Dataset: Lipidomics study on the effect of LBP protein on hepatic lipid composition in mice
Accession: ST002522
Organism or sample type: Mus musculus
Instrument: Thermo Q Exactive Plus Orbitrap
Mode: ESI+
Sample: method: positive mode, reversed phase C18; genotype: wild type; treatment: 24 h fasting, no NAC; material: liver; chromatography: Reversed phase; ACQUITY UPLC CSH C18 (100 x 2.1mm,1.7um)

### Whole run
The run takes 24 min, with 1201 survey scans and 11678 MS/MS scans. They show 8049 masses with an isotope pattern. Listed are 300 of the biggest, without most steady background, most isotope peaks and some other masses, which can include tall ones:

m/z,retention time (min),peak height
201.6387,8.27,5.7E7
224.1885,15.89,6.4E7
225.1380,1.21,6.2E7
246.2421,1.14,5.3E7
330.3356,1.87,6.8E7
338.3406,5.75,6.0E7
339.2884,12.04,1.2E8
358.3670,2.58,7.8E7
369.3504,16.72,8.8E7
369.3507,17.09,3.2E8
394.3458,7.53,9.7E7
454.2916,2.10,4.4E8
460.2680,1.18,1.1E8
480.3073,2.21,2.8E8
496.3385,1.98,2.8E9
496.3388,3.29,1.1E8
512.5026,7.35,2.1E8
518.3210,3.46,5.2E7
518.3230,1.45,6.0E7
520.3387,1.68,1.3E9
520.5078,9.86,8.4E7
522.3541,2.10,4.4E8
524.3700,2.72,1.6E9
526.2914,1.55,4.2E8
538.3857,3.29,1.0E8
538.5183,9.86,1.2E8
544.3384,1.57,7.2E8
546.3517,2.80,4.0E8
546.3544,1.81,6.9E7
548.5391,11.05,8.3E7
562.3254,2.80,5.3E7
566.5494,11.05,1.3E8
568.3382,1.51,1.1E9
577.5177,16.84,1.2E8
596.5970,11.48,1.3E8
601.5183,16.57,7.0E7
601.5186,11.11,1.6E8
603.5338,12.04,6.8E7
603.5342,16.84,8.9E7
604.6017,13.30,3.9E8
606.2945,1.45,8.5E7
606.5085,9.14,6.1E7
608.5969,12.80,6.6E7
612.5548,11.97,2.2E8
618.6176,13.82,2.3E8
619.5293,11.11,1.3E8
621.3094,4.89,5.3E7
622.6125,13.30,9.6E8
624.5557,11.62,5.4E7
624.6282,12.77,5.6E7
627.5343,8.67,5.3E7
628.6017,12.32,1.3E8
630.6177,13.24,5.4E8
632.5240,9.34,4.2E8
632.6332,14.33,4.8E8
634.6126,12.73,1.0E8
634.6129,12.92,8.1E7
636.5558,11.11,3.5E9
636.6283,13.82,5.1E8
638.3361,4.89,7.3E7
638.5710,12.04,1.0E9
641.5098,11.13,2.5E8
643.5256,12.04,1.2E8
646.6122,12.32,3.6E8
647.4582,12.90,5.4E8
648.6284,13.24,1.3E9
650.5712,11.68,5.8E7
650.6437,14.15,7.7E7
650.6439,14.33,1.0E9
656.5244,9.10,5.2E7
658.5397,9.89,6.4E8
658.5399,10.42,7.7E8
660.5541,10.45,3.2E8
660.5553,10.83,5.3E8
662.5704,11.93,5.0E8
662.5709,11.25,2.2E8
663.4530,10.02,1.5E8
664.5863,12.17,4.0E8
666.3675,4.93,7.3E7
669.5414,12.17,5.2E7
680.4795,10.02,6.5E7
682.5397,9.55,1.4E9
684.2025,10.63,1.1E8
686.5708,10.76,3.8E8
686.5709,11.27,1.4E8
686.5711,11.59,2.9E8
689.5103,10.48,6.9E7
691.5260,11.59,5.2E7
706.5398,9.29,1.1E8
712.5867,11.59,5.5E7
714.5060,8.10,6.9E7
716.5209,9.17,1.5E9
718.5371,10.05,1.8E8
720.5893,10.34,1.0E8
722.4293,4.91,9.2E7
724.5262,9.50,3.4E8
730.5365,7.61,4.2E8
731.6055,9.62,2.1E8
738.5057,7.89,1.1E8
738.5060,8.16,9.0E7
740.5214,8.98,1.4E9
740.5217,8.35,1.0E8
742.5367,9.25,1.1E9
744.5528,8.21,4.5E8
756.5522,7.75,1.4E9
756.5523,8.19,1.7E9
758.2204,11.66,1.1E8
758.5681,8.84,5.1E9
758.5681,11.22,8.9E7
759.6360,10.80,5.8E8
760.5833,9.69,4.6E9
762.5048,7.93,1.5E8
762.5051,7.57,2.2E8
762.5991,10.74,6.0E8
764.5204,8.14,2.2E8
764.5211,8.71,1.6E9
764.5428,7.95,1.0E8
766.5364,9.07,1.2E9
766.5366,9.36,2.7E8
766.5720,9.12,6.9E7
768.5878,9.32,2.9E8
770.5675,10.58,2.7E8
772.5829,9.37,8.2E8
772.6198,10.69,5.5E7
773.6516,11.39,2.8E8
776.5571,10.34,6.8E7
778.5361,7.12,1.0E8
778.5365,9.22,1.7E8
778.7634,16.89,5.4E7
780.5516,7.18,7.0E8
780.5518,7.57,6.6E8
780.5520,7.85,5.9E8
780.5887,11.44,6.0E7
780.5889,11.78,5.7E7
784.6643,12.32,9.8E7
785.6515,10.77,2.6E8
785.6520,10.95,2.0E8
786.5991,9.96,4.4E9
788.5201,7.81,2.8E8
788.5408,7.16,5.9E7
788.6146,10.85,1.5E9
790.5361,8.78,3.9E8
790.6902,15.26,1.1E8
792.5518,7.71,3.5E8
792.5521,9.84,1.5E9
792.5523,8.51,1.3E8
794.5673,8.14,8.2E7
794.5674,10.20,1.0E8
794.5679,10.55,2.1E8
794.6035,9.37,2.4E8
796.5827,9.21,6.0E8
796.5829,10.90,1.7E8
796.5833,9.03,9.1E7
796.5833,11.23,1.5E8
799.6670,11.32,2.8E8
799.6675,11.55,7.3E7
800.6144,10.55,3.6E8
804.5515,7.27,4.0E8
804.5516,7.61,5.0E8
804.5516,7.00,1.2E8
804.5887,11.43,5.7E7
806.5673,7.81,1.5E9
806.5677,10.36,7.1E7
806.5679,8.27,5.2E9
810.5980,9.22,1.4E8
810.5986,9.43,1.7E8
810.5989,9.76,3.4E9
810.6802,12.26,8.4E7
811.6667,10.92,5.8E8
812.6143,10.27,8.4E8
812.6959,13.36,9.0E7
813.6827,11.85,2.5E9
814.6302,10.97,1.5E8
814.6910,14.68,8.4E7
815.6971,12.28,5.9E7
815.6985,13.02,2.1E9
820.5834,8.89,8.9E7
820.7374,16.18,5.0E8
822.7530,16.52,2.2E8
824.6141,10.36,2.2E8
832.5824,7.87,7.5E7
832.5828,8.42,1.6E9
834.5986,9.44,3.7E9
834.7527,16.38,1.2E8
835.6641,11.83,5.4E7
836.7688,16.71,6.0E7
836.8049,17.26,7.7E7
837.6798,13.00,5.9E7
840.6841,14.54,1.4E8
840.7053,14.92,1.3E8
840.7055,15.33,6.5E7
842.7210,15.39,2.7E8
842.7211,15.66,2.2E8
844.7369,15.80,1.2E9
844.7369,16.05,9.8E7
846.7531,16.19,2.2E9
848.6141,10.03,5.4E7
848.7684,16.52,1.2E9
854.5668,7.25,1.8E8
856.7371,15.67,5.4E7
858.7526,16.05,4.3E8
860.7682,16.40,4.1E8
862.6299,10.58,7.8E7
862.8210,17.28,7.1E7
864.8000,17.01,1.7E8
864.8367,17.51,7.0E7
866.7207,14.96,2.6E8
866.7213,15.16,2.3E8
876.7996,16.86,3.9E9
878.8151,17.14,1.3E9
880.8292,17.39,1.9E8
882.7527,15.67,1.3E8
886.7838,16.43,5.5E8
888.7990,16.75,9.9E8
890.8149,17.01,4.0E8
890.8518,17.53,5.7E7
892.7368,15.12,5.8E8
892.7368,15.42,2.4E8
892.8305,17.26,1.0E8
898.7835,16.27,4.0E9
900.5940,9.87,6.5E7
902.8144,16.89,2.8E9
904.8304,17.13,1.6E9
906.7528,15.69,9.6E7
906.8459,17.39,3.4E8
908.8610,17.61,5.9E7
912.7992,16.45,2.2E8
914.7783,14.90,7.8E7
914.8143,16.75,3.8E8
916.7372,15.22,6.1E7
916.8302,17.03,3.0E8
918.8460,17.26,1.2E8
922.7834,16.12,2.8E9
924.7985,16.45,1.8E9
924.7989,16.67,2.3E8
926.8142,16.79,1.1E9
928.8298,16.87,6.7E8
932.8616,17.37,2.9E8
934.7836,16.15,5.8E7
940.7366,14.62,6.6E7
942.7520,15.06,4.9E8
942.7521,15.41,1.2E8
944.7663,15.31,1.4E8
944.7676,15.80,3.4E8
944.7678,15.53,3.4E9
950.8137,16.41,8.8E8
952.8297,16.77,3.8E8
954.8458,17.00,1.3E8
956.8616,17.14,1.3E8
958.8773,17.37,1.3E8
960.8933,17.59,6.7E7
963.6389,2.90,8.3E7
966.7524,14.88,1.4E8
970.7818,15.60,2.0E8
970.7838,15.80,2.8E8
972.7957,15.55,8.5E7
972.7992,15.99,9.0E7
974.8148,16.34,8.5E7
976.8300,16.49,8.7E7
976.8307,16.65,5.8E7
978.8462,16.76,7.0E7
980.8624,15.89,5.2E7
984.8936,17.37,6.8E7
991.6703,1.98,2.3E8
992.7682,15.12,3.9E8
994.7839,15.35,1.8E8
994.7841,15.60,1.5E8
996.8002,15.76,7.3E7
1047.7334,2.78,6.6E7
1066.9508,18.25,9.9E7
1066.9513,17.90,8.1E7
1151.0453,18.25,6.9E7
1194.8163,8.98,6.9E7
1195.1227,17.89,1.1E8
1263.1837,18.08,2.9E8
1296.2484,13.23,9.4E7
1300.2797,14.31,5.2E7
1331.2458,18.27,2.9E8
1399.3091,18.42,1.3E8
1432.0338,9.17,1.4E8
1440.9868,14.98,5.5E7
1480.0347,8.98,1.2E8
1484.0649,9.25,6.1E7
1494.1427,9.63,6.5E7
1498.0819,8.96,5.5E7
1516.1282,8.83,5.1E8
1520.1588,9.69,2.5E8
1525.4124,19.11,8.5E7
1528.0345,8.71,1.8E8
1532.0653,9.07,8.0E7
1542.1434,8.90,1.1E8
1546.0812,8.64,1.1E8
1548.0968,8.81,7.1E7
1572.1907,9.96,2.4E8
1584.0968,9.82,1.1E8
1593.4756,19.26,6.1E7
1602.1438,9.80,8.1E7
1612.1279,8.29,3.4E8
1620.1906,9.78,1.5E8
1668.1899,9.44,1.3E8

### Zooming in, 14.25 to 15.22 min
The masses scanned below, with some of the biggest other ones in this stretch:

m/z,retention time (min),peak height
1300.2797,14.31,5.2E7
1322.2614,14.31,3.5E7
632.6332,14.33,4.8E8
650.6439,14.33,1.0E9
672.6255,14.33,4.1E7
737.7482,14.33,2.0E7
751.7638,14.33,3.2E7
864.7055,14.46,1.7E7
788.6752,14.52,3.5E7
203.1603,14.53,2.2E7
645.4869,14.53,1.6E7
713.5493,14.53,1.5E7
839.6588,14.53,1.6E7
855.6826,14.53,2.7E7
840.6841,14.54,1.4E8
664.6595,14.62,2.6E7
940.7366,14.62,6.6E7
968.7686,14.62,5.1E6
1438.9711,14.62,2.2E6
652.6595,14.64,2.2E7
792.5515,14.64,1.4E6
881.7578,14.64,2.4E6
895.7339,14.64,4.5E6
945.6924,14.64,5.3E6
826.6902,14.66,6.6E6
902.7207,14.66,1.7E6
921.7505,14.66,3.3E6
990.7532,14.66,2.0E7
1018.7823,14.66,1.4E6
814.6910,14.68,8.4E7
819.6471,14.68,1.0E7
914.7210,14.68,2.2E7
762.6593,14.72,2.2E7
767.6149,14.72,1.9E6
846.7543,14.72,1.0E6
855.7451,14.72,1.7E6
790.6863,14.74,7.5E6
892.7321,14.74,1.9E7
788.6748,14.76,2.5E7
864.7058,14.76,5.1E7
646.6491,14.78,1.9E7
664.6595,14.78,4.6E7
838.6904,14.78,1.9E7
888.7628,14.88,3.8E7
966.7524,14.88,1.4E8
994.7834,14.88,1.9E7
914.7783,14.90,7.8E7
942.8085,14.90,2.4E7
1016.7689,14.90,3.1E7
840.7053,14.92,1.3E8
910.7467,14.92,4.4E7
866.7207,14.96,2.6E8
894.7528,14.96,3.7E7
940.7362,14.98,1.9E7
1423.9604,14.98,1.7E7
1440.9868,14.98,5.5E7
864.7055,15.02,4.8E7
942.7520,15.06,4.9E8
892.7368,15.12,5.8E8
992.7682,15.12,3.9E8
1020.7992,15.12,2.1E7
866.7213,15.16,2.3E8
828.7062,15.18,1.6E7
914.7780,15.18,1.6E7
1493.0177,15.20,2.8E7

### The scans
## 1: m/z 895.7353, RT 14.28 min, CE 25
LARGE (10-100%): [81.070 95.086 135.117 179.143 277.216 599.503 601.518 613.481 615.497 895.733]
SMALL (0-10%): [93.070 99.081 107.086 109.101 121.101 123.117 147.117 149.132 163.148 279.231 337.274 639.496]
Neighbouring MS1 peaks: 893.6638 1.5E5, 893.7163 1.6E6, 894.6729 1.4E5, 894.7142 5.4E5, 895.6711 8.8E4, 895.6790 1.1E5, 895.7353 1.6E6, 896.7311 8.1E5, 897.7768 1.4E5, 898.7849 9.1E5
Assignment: Best ion formula, uncertain: C55H100NaO7+.
Annotated peaks: m/z 81.070 C6H9+; m/z 93.070 C7H9+; m/z 95.086 C7H11+; m/z 99.081 C6H11O+; m/z 107.086 C8H11+; m/z 109.101 C8H13+; m/z 121.101 C9H13+; m/z 123.117 C9H15+; m/z 135.117 C10H15+; m/z 147.117 C11H15+; m/z 149.132 C11H17+; m/z 163.148 C12H19+; m/z 179.143 C12H19O+; m/z 279.231 C18H31O2+; m/z 337.274 C21H37O3+; m/z 639.496 C39H68NaO5+; m/z 895.733 C55H100NaO7+ (precursor)

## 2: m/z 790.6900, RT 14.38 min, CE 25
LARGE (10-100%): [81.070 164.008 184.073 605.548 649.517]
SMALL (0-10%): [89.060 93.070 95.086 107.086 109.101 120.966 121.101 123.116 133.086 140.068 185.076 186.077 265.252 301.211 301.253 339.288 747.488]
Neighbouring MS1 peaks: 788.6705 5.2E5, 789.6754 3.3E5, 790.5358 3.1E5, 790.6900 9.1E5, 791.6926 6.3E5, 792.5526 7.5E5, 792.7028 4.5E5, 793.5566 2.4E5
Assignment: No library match. Formula: undetermined. Small ions: 133.086 C6H13O3+, 109.101 C8H13+, 95.086 C7H11+, 89.060 C4H9O2+, 81.070 C6H9+.

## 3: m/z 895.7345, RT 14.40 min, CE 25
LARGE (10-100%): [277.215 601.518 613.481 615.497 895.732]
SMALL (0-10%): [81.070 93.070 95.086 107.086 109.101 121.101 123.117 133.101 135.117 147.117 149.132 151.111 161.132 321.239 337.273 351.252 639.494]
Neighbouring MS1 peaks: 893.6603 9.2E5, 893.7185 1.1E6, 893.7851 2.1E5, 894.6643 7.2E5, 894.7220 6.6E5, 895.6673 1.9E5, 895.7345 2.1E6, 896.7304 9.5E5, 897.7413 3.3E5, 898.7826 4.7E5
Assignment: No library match. Formula: undetermined. Small ions: 161.132 C12H17+, 149.132 C11H17+, 147.117 C11H15+, 135.117 C10H15+, 133.101 C10H13+, 123.117 C9H15+, 121.101 C9H13+, 109.101 C8H13+, 107.086 C8H11+, 95.086 C7H11+, 93.070 C7H9+, 81.070 C6H9+.

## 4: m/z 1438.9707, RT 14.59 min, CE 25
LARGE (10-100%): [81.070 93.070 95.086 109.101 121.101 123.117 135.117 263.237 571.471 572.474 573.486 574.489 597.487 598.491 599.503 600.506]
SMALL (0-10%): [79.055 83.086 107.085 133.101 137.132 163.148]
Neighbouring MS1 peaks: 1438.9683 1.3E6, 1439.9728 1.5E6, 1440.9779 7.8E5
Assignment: Best ion formula, uncertain: C79H142NO17P2+. Some main peaks are unassigned, so the spectrum may be mixed.

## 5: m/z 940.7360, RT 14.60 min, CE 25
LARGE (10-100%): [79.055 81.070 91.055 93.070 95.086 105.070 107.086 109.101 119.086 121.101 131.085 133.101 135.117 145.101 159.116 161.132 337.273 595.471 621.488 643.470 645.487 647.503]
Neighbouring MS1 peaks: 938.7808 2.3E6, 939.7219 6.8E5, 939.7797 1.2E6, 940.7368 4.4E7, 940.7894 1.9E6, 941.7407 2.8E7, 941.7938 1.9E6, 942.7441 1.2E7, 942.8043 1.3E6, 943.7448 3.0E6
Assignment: Level 3: TG 58:12 | C61H94O6 | [M+NH4]+. Only the total of carbons and double bonds is known.
Annotated peaks: m/z 79.055 C6H7+; m/z 81.070 C6H9+; m/z 91.055 C7H7+; m/z 93.070 C7H9+; m/z 95.086 C7H11+; m/z 105.070 C8H9+; m/z 107.086 C8H11+; m/z 109.101 C8H13+; m/z 119.086 C9H11+; m/z 121.101 C9H13+; m/z 131.085 C10H11+; m/z 133.101 C10H13+; m/z 135.117 C10H15+; m/z 145.101 C11H13+; m/z 159.116 C12H15+; m/z 161.132 C12H17+; m/z 337.273 C21H37O3+; m/z 595.471 C39H63O4+; m/z 621.488 C41H65O4+; m/z 645.487 C43H65O4+; m/z 647.503 C43H67O4+

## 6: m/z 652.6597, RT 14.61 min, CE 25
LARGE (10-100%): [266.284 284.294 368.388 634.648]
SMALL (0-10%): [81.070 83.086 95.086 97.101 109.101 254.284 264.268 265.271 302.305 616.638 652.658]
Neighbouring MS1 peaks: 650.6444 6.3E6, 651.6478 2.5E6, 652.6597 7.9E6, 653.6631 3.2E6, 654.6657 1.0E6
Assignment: [M+H]+ of Cer 42:0;O2, C42H85NO3; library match, given at the level the spectrum supports. Sum composition; the individual chains are not resolved.
Annotated peaks: m/z 95.086 C7H11+; m/z 97.101 C7H13+; m/z 109.101 C8H13+; m/z 254.284 C17H36N+; m/z 266.284 C18H36N+; m/z 284.294 C18H38NO+; m/z 302.305 C18H40NO2+; m/z 368.388 C24H50NO+; m/z 616.638 C42H82NO+ loss of 2 H2O; m/z 634.648 C42H84NO2+ loss of H2O; m/z 652.658 C42H86NO3+ (precursor)

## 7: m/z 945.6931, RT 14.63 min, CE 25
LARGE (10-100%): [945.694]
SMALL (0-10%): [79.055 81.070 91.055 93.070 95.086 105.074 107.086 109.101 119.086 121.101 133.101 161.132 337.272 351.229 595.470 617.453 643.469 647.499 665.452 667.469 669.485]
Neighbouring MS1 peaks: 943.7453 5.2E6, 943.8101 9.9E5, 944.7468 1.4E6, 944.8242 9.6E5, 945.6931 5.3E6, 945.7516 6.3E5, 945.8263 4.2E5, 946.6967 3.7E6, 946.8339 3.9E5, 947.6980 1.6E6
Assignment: Appears at about the same time as scan 5, and the two masses fit one molecule, C61H94O6, as [M+NH4]+ there and [M+Na]+ here. The ion is then C61H94NaO6+.
Annotated peaks: m/z 79.055 C6H7+; m/z 81.070 C6H9+; m/z 91.055 C7H7+; m/z 93.070 C7H9+; m/z 95.086 C7H11+; m/z 107.086 C8H11+; m/z 109.101 C8H13+; m/z 119.086 C9H11+; m/z 121.101 C9H13+; m/z 133.101 C10H13+; m/z 161.132 C12H17+; m/z 337.272 C19H38NaO3+; m/z 351.229 C22H32NaO2+; m/z 595.470 C37H64NaO4+; m/z 617.453 C39H62NaO4+; m/z 643.469 C41H64NaO4+; m/z 647.499 C41H68NaO4+; m/z 665.452 C43H62NaO4+; m/z 667.469 C43H64NaO4+; m/z 669.485 C43H66NaO4+; m/z 945.694 C61H94NaO6+ (precursor)

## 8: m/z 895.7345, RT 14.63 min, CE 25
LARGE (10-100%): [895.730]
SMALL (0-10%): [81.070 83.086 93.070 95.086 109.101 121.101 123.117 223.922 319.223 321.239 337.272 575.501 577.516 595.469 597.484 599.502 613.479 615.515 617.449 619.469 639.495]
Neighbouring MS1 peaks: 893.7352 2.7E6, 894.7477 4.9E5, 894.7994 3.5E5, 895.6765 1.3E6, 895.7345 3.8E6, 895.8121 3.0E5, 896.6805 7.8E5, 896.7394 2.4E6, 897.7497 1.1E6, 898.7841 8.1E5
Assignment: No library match. Formula: undetermined. Small ions: 123.117 C9H15+, 121.101 C9H13+, 109.101 C8H13+, 95.086 C7H11+, 93.070 C7H9+, 83.086 C6H11+, 81.070 C6H9+.

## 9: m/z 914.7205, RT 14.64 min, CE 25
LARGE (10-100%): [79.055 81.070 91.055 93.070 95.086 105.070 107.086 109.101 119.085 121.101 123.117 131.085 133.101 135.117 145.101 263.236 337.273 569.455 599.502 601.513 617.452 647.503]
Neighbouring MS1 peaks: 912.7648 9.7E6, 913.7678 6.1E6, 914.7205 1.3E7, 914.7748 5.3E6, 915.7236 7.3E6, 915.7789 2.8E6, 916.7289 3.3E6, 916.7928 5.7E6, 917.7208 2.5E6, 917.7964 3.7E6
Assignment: Ion C59H96NO6+, likely [M+NH4]+ of C59H92O6; structure open.
Annotated peaks: m/z 79.055 C6H7+; m/z 81.070 C6H9+; m/z 91.055 C7H7+; m/z 93.070 C7H9+; m/z 95.086 C7H11+; m/z 105.070 C8H9+; m/z 107.086 C8H11+; m/z 109.101 C8H13+; m/z 119.085 C9H11+; m/z 121.101 C9H13+; m/z 123.117 C9H15+; m/z 131.085 C10H11+; m/z 133.101 C10H13+; m/z 135.117 C10H15+; m/z 145.101 C11H13+; m/z 337.273 C21H37O3+; m/z 569.455 C37H61O4+; m/z 599.502 C39H67O4+; m/z 647.503 C43H67O4+

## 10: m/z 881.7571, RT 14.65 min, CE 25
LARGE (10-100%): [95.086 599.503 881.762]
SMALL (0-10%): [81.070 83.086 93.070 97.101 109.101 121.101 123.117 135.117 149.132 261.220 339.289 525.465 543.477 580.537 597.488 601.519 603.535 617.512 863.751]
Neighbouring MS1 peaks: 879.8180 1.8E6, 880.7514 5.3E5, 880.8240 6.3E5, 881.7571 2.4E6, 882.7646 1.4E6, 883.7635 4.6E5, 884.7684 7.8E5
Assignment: Ion C57H101O6+, likely [M+H]+ of C57H100O6; structure open.
Annotated peaks: m/z 81.070 C6H9+; m/z 83.086 C6H11+; m/z 93.070 C7H9+; m/z 95.086 C7H11+; m/z 97.101 C7H13+; m/z 109.101 C8H13+; m/z 121.101 C9H13+; m/z 123.117 C9H15+; m/z 135.117 C10H15+; m/z 149.132 C11H17+; m/z 339.289 C21H39O3+; m/z 543.477 C36H63O3+; m/z 597.488 C39H65O4+; m/z 599.503 C39H67O4+; m/z 601.519 C39H69O4+; m/z 603.535 C39H71O4+; m/z 863.751 C57H99O5+ loss of H2O; m/z 881.762 C57H101O6+ (precursor)

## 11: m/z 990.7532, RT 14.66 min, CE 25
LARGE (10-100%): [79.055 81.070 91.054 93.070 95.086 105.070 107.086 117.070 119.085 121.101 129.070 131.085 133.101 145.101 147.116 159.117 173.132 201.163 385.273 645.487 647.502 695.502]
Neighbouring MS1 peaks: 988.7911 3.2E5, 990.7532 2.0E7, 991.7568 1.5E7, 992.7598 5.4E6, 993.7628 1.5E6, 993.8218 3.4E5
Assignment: Best ion formula, uncertain: C63H101NNaO6+. This ion alone may not settle the call.
Annotated peaks: m/z 79.055 C6H7+; m/z 81.070 C6H9+; m/z 91.054 C7H7+; m/z 93.070 C7H9+; m/z 95.086 C7H11+; m/z 105.070 C8H9+; m/z 107.086 C8H11+; m/z 117.070 C9H9+; m/z 119.085 C9H11+; m/z 121.101 C9H13+; m/z 129.070 C10H9+; m/z 131.085 C10H11+; m/z 133.101 C10H13+; m/z 145.101 C11H13+; m/z 147.116 C11H15+; m/z 159.117 C12H15+; m/z 173.132 C13H17+; m/z 201.163 C15H21+; m/z 385.273 C23H38NaO3+

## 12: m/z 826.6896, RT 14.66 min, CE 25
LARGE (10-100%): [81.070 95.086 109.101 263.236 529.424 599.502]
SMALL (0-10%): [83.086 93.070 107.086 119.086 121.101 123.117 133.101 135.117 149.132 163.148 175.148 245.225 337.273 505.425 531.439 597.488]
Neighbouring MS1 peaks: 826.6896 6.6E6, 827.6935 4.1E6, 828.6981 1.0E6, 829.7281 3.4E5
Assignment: Level 3: TG 49:6 | C52H88O6 | [M+NH4]+.
Annotated peaks: m/z 81.070 C6H9+; m/z 83.086 C6H11+; m/z 93.070 C7H9+; m/z 95.086 C7H11+; m/z 107.086 C8H11+; m/z 109.101 C8H13+; m/z 119.086 C9H11+; m/z 121.101 C9H13+; m/z 123.117 C9H15+; m/z 133.101 C10H13+; m/z 135.117 C10H15+; m/z 149.132 C11H17+; m/z 175.148 C13H19+; m/z 337.273 C21H37O3+; m/z 505.425 C32H57O4+; m/z 529.424 C34H57O4+; m/z 531.439 C34H59O4+; m/z 597.488 C39H65O4+; m/z 599.502 C39H67O4+

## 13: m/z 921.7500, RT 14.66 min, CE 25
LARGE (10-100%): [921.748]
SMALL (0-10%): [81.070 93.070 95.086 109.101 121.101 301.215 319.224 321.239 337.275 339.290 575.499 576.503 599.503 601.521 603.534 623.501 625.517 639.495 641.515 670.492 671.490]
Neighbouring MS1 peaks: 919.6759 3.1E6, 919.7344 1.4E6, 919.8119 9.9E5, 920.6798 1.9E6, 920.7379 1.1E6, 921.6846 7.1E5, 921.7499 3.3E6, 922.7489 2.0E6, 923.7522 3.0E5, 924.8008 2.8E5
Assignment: Best ion formula, uncertain: C57H102NaO7+.
Annotated peaks: m/z 81.070 C6H9+; m/z 93.070 C7H9+; m/z 95.086 C7H11+; m/z 109.101 C8H13+; m/z 121.101 C9H13+; m/z 301.215 C18H30NaO2+; m/z 319.224 C18H32NaO3+; m/z 337.275 C21H37O3+; m/z 339.290 C21H39O3+; m/z 575.499 C35H68NaO4+; m/z 601.521 C39H69O4+; m/z 623.501 C39H68NaO4+; m/z 625.517 C39H70NaO4+; m/z 639.495 C39H68NaO5+; m/z 921.748 C57H102NaO7+ (precursor)

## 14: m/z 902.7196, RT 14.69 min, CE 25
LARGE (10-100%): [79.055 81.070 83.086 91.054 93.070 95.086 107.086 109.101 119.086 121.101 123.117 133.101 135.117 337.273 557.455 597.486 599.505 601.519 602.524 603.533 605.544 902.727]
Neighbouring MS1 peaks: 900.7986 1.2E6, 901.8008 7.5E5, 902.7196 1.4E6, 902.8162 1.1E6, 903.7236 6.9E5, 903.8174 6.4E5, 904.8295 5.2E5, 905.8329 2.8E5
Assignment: Best ion formula, uncertain: C53H101KNO7+. This ion alone may not settle the call.
Annotated peaks: m/z 79.055 C6H7+; m/z 81.070 C6H9+; m/z 83.086 C6H11+; m/z 91.054 C7H7+; m/z 93.070 C7H9+; m/z 95.086 C7H11+; m/z 107.086 C8H11+; m/z 109.101 C8H13+; m/z 119.086 C9H11+; m/z 121.101 C9H13+; m/z 123.117 C9H15+; m/z 133.101 C10H13+; m/z 135.117 C10H15+; m/z 337.273 C21H37O3+; m/z 597.486 C34H70KO5+; m/z 601.519 C39H69O4+; m/z 603.533 C39H71O4+; m/z 605.544 C41H74K+; m/z 902.727 C53H101KNO7+ (precursor)

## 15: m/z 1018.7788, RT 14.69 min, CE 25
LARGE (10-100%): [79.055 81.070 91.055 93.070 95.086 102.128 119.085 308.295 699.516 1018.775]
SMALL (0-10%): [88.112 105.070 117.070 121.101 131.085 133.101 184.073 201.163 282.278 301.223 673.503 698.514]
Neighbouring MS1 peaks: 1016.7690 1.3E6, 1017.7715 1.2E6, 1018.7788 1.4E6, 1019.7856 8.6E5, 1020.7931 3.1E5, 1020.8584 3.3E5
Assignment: Best ion formula, uncertain: C67H102NO6+. The selected precursor is its M+2 isotope peak.

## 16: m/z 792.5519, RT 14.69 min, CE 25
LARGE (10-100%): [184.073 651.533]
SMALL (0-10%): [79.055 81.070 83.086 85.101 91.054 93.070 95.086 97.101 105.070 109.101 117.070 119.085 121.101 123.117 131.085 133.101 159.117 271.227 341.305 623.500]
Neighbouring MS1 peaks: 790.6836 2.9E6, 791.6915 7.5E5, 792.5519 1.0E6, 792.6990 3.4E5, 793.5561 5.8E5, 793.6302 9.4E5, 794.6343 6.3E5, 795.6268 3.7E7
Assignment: The ion is C45H79NO8P+.

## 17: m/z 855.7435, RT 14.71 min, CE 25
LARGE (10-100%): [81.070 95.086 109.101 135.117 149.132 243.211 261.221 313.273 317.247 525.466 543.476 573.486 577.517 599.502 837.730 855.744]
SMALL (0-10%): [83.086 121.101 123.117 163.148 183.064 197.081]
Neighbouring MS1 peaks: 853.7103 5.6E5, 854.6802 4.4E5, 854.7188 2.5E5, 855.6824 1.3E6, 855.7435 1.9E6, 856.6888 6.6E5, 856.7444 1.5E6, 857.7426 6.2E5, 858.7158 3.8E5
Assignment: Ion C55H99O6+, likely [M+H]+ of C55H98O6; structure open. Class: Glycerolipids.
Annotated peaks: m/z 81.070 C6H9+; m/z 83.086 C6H11+; m/z 95.086 C7H11+; m/z 109.101 C8H13+; m/z 121.101 C9H13+; m/z 123.117 C9H15+; m/z 135.117 C10H15+; m/z 149.132 C11H17+; m/z 163.148 C12H19+; m/z 197.081 C10H13O4+; m/z 243.211 C18H27+; m/z 261.221 C18H29O+; m/z 317.247 C21H33O2+; m/z 525.466 C36H61O2+; m/z 543.476 C36H63O3+; m/z 573.486 C37H65O4+; m/z 577.517 C37H69O4+; m/z 599.502 C39H67O4+; m/z 855.744 C55H99O6+ (precursor)

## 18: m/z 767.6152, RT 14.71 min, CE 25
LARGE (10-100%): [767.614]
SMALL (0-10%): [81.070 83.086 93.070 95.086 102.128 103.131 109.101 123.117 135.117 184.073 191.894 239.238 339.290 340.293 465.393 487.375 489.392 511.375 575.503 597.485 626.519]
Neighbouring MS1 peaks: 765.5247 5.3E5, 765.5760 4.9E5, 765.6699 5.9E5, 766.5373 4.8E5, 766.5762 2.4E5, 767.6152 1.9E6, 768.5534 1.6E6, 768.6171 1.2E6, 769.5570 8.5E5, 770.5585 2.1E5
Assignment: Best ion formula, uncertain: C47H84NaO6+.
Annotated peaks: m/z 81.070 C6H9+; m/z 83.086 C6H11+; m/z 93.070 C7H9+; m/z 95.086 C7H11+; m/z 109.101 C8H13+; m/z 123.117 C9H15+; m/z 135.117 C10H15+; m/z 239.238 C16H31O+; m/z 339.290 C21H39O3+; m/z 487.375 C29H52NaO4+; m/z 489.392 C29H54NaO4+; m/z 511.375 C31H52NaO4+; m/z 597.485 C37H66NaO4+; m/z 767.614 C47H84NaO6+ (precursor)

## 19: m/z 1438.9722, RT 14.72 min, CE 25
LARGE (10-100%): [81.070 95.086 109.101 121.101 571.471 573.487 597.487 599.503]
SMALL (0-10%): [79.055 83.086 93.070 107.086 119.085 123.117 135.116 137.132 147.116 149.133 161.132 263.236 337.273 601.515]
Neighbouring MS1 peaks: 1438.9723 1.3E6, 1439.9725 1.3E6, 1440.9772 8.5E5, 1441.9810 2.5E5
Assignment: Best ion formula, uncertain: C79H142NO17P2+. Some main peaks are unassigned, so the spectrum may be mixed.

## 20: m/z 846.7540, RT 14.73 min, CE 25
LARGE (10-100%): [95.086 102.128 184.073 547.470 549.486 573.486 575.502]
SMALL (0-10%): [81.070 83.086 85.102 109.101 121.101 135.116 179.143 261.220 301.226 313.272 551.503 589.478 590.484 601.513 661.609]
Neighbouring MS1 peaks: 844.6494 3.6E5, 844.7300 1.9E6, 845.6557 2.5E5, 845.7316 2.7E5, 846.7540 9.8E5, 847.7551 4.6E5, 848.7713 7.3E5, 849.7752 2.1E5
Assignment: The ion is C53H100NO6+. Class: Glycerolipids.
Annotated peaks: m/z 81.070 C6H9+; m/z 83.086 C6H11+; m/z 85.102 C6H13+; m/z 95.086 C7H11+; m/z 109.101 C8H13+; m/z 121.101 C9H13+; m/z 135.116 C10H15+; m/z 179.143 C12H19O+; m/z 551.503 C35H67O4+; m/z 573.486 C37H65O4+; m/z 575.502 C37H67O4+

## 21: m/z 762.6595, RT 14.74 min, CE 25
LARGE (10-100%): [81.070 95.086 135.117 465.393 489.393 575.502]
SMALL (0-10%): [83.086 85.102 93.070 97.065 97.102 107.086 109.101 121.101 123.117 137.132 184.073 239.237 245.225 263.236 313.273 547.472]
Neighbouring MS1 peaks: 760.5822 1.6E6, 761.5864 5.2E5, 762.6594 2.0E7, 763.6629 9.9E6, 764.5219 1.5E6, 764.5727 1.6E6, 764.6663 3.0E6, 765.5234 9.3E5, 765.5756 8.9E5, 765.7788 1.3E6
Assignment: triacylglycerol; TG 44:3; C47H84O6; [M+NH4]+.
Annotated peaks: m/z 81.070 C6H9+; m/z 83.086 C6H11+; m/z 95.086 C7H11+; m/z 107.086 C8H11+; m/z 109.101 C8H13+; m/z 123.117 C9H15+; m/z 135.117 C10H15+; m/z 239.237 C16H31O+; m/z 263.236 C18H31O+; m/z 465.393 C29H53O4+; m/z 489.393 C31H53O4+; m/z 575.502 C37H67O4+

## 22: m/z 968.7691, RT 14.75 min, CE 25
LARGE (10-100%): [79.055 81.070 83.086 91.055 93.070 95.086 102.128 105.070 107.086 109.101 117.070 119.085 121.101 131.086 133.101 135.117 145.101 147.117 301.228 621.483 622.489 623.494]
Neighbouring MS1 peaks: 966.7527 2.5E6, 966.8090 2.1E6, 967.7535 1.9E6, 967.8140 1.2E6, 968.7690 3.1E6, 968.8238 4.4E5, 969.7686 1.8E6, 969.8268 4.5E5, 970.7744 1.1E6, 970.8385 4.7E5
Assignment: The ion is C63H102NO6+. This scan alone may not settle the call.
Annotated peaks: m/z 79.055 C6H7+; m/z 81.070 C6H9+; m/z 83.086 C6H11+; m/z 91.055 C7H7+; m/z 93.070 C7H9+; m/z 95.086 C7H11+; m/z 105.070 C8H9+; m/z 107.086 C8H11+; m/z 109.101 C8H13+; m/z 117.070 C9H9+; m/z 119.085 C9H11+; m/z 121.101 C9H13+; m/z 131.086 C10H11+; m/z 133.101 C10H13+; m/z 135.117 C10H15+; m/z 145.101 C11H13+; m/z 147.117 C11H15+; m/z 623.494 C40H65NO4+•

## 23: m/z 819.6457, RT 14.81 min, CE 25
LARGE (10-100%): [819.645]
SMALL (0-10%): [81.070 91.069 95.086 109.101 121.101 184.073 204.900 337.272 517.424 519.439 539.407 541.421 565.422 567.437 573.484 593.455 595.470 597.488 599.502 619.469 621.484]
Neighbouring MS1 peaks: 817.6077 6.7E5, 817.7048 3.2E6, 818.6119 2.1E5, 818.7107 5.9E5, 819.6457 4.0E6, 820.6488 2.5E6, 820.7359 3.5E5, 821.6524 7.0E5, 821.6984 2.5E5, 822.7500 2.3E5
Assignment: Best ion formula, uncertain: C51H88NaO6+.
Annotated peaks: m/z 81.070 C6H9+; m/z 95.086 C7H11+; m/z 109.101 C8H13+; m/z 121.101 C9H13+; m/z 337.272 C19H38NaO3+; m/z 519.439 C31H60NaO4+; m/z 539.407 C33H56NaO4+; m/z 565.422 C35H58NaO4+; m/z 573.484 C35H66NaO4+; m/z 593.455 C37H62NaO4+; m/z 599.502 C37H68NaO4+; m/z 619.469 C39H64NaO4+; m/z 621.484 C39H66NaO4+; m/z 819.645 C51H88NaO6+ (precursor)

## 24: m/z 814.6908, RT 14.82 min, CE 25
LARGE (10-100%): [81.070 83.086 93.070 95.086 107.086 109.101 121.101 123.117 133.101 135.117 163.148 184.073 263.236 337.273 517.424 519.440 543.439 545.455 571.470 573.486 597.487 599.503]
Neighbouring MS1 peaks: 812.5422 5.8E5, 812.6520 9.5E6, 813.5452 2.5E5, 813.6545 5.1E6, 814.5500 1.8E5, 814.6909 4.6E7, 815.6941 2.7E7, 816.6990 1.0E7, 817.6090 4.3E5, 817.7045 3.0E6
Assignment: Level 3: TG 48:5 | C51H88O6 | [M+NH4]+.
Annotated peaks: m/z 81.070 C6H9+; m/z 83.086 C6H11+; m/z 93.070 C7H9+; m/z 95.086 C7H11+; m/z 107.086 C8H11+; m/z 109.101 C8H13+; m/z 121.101 C9H13+; m/z 123.117 C9H15+; m/z 133.101 C10H13+; m/z 135.117 C10H15+; m/z 163.148 C12H19+; m/z 263.236 C18H31O+; m/z 517.424 C33H57O4+; m/z 519.440 C33H59O4+; m/z 545.455 C35H61O4+; m/z 597.487 C39H65O4+; m/z 599.503 C39H67O4+

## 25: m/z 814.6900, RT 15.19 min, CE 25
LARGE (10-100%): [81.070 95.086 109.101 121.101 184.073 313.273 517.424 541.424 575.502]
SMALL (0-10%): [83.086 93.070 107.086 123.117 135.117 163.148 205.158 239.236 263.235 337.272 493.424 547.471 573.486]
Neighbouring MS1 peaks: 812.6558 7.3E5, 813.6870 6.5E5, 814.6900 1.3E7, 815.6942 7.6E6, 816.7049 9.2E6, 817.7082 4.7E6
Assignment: [M+NH4]+ of TG 48:5, C51H88O6 (rule-based lipid annotation). Sum composition; the individual chains are not resolved.
Annotated peaks: m/z 81.070 C6H9+; m/z 83.086 C6H11+; m/z 93.070 C7H9+; m/z 95.086 C7H11+; m/z 107.086 C8H11+; m/z 109.101 C8H13+; m/z 121.101 C9H13+; m/z 123.117 C9H15+; m/z 135.117 C10H15+; m/z 163.148 C12H19+; m/z 205.158 C14H21O+; m/z 517.424 C33H57O4+; m/z 541.424 C35H57O4+; m/z 547.471 C35H63O4+; m/z 573.486 C37H65O4+; m/z 575.502 C37H67O4+

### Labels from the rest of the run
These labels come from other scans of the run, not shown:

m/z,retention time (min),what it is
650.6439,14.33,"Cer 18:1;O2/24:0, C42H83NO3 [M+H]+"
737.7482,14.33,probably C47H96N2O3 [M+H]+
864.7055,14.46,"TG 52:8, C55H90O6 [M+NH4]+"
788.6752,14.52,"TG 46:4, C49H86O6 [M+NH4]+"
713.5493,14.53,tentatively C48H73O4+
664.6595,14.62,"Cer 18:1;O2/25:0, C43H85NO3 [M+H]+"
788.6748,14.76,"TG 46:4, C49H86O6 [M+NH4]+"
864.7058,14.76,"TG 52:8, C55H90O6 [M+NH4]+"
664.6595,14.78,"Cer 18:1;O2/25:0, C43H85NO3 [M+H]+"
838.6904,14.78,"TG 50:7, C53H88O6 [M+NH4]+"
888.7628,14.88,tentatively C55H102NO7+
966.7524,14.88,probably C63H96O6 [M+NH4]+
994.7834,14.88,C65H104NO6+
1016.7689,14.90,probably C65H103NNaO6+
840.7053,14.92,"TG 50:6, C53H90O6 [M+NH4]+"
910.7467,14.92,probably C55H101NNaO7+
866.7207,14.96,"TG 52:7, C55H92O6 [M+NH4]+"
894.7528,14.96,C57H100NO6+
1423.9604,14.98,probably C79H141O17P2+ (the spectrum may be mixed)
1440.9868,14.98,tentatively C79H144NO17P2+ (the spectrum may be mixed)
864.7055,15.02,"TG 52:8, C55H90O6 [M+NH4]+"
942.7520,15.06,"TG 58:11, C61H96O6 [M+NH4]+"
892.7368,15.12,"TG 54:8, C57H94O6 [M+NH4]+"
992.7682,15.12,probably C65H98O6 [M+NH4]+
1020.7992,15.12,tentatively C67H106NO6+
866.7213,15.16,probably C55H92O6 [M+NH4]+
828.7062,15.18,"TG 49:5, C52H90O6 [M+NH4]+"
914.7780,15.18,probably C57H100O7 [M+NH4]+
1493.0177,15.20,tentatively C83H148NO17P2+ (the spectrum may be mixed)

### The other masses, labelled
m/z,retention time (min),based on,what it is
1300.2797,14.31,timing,probably [2M+H]+ of the molecule that gives 650.6439 (Cer 18:1;O2/24:0)
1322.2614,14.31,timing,probably [2M+Na]+ of the molecule that gives 650.6439 (Cer 18:1;O2/24:0)
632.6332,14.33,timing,probably [M+H-H2O]+ of the molecule that gives 650.6439 (Cer 18:1;O2/24:0)
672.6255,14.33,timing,probably [M+Na]+ of the molecule that gives 650.6439 (Cer 18:1;O2/24:0)
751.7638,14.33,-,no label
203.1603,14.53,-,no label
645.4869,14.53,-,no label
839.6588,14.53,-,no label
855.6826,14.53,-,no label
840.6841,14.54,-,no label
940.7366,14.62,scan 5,"TG 58:12, C61H94O6 [M+NH4]+"
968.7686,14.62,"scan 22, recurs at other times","probably C63H102NO6+ (perhaps background, or a peak's tail)"
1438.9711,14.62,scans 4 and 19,tentatively C79H142NO17P2+ (the spectrum may be mixed)
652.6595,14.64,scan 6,"putatively Cer 42:0;O2, C42H85NO3 [M+H]+"
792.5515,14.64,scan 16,probably C45H79NO8P+
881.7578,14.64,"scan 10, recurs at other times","probably C57H100O6 [M+H]+ (perhaps background, or a peak's tail)"
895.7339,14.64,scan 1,tentatively C55H100NaO7+
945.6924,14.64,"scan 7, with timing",probably [M+Na]+ of the molecule that gives 940.7366 (TG 58:12)
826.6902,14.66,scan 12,"TG 49:6, C52H88O6 [M+NH4]+"
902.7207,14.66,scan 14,tentatively C53H101KNO7+
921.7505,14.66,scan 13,tentatively C57H102NaO7+
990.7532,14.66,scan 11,tentatively C63H101NNaO6+
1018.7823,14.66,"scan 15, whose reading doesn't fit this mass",no label
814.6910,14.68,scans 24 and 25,"TG 48:5, C51H88O6 [M+NH4]+"
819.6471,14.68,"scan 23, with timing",probably [M+Na]+ of the molecule that gives 814.6910 (TG 48:5)
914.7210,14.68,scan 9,probably C59H92O6 [M+NH4]+
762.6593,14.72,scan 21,"TG 44:3, C47H84O6 [M+NH4]+"
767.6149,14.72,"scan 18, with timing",probably [M+Na]+ of the molecule that gives 762.6593 (TG 44:3)
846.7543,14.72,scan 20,C53H100NO6+
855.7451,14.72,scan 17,probably C55H98O6 [M+H]+
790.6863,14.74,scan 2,no label
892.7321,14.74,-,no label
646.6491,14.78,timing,probably [M+H-H2O]+ of the molecule that gives 664.6595 (Cer 18:1;O2/25:0)
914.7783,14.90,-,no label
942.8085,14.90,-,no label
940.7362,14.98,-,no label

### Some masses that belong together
- At 14.33 min, 5 masses probably come from one molecule, Cer 18:1;O2/24:0 (C42H83NO3): 650.6439 [M+H]+, 672.6255 [M+Na]+, 632.6332 [M+H-H2O]+, 1300.2797 [2M+H]+ and 1322.2614 [2M+Na]+.
- At 14.62 min, 2 masses probably come from one molecule, TG 58:12 (C61H94O6): 940.7366 [M+NH4]+ and 945.6924 [M+Na]+.
- At 14.68 min, 2 masses probably come from one molecule, TG 48:5 (C51H88O6): 814.6910 [M+NH4]+ and 819.6471 [M+Na]+.
- At 14.72 min, 2 masses probably come from one molecule, TG 44:3 (C47H84O6): 762.6593 [M+NH4]+ and 767.6149 [M+Na]+.
- At 14.78 min, 2 masses probably come from one molecule, Cer 18:1;O2/25:0 (C43H85NO3): 664.6595 [M+H]+ and 646.6491 [M+H-H2O]+.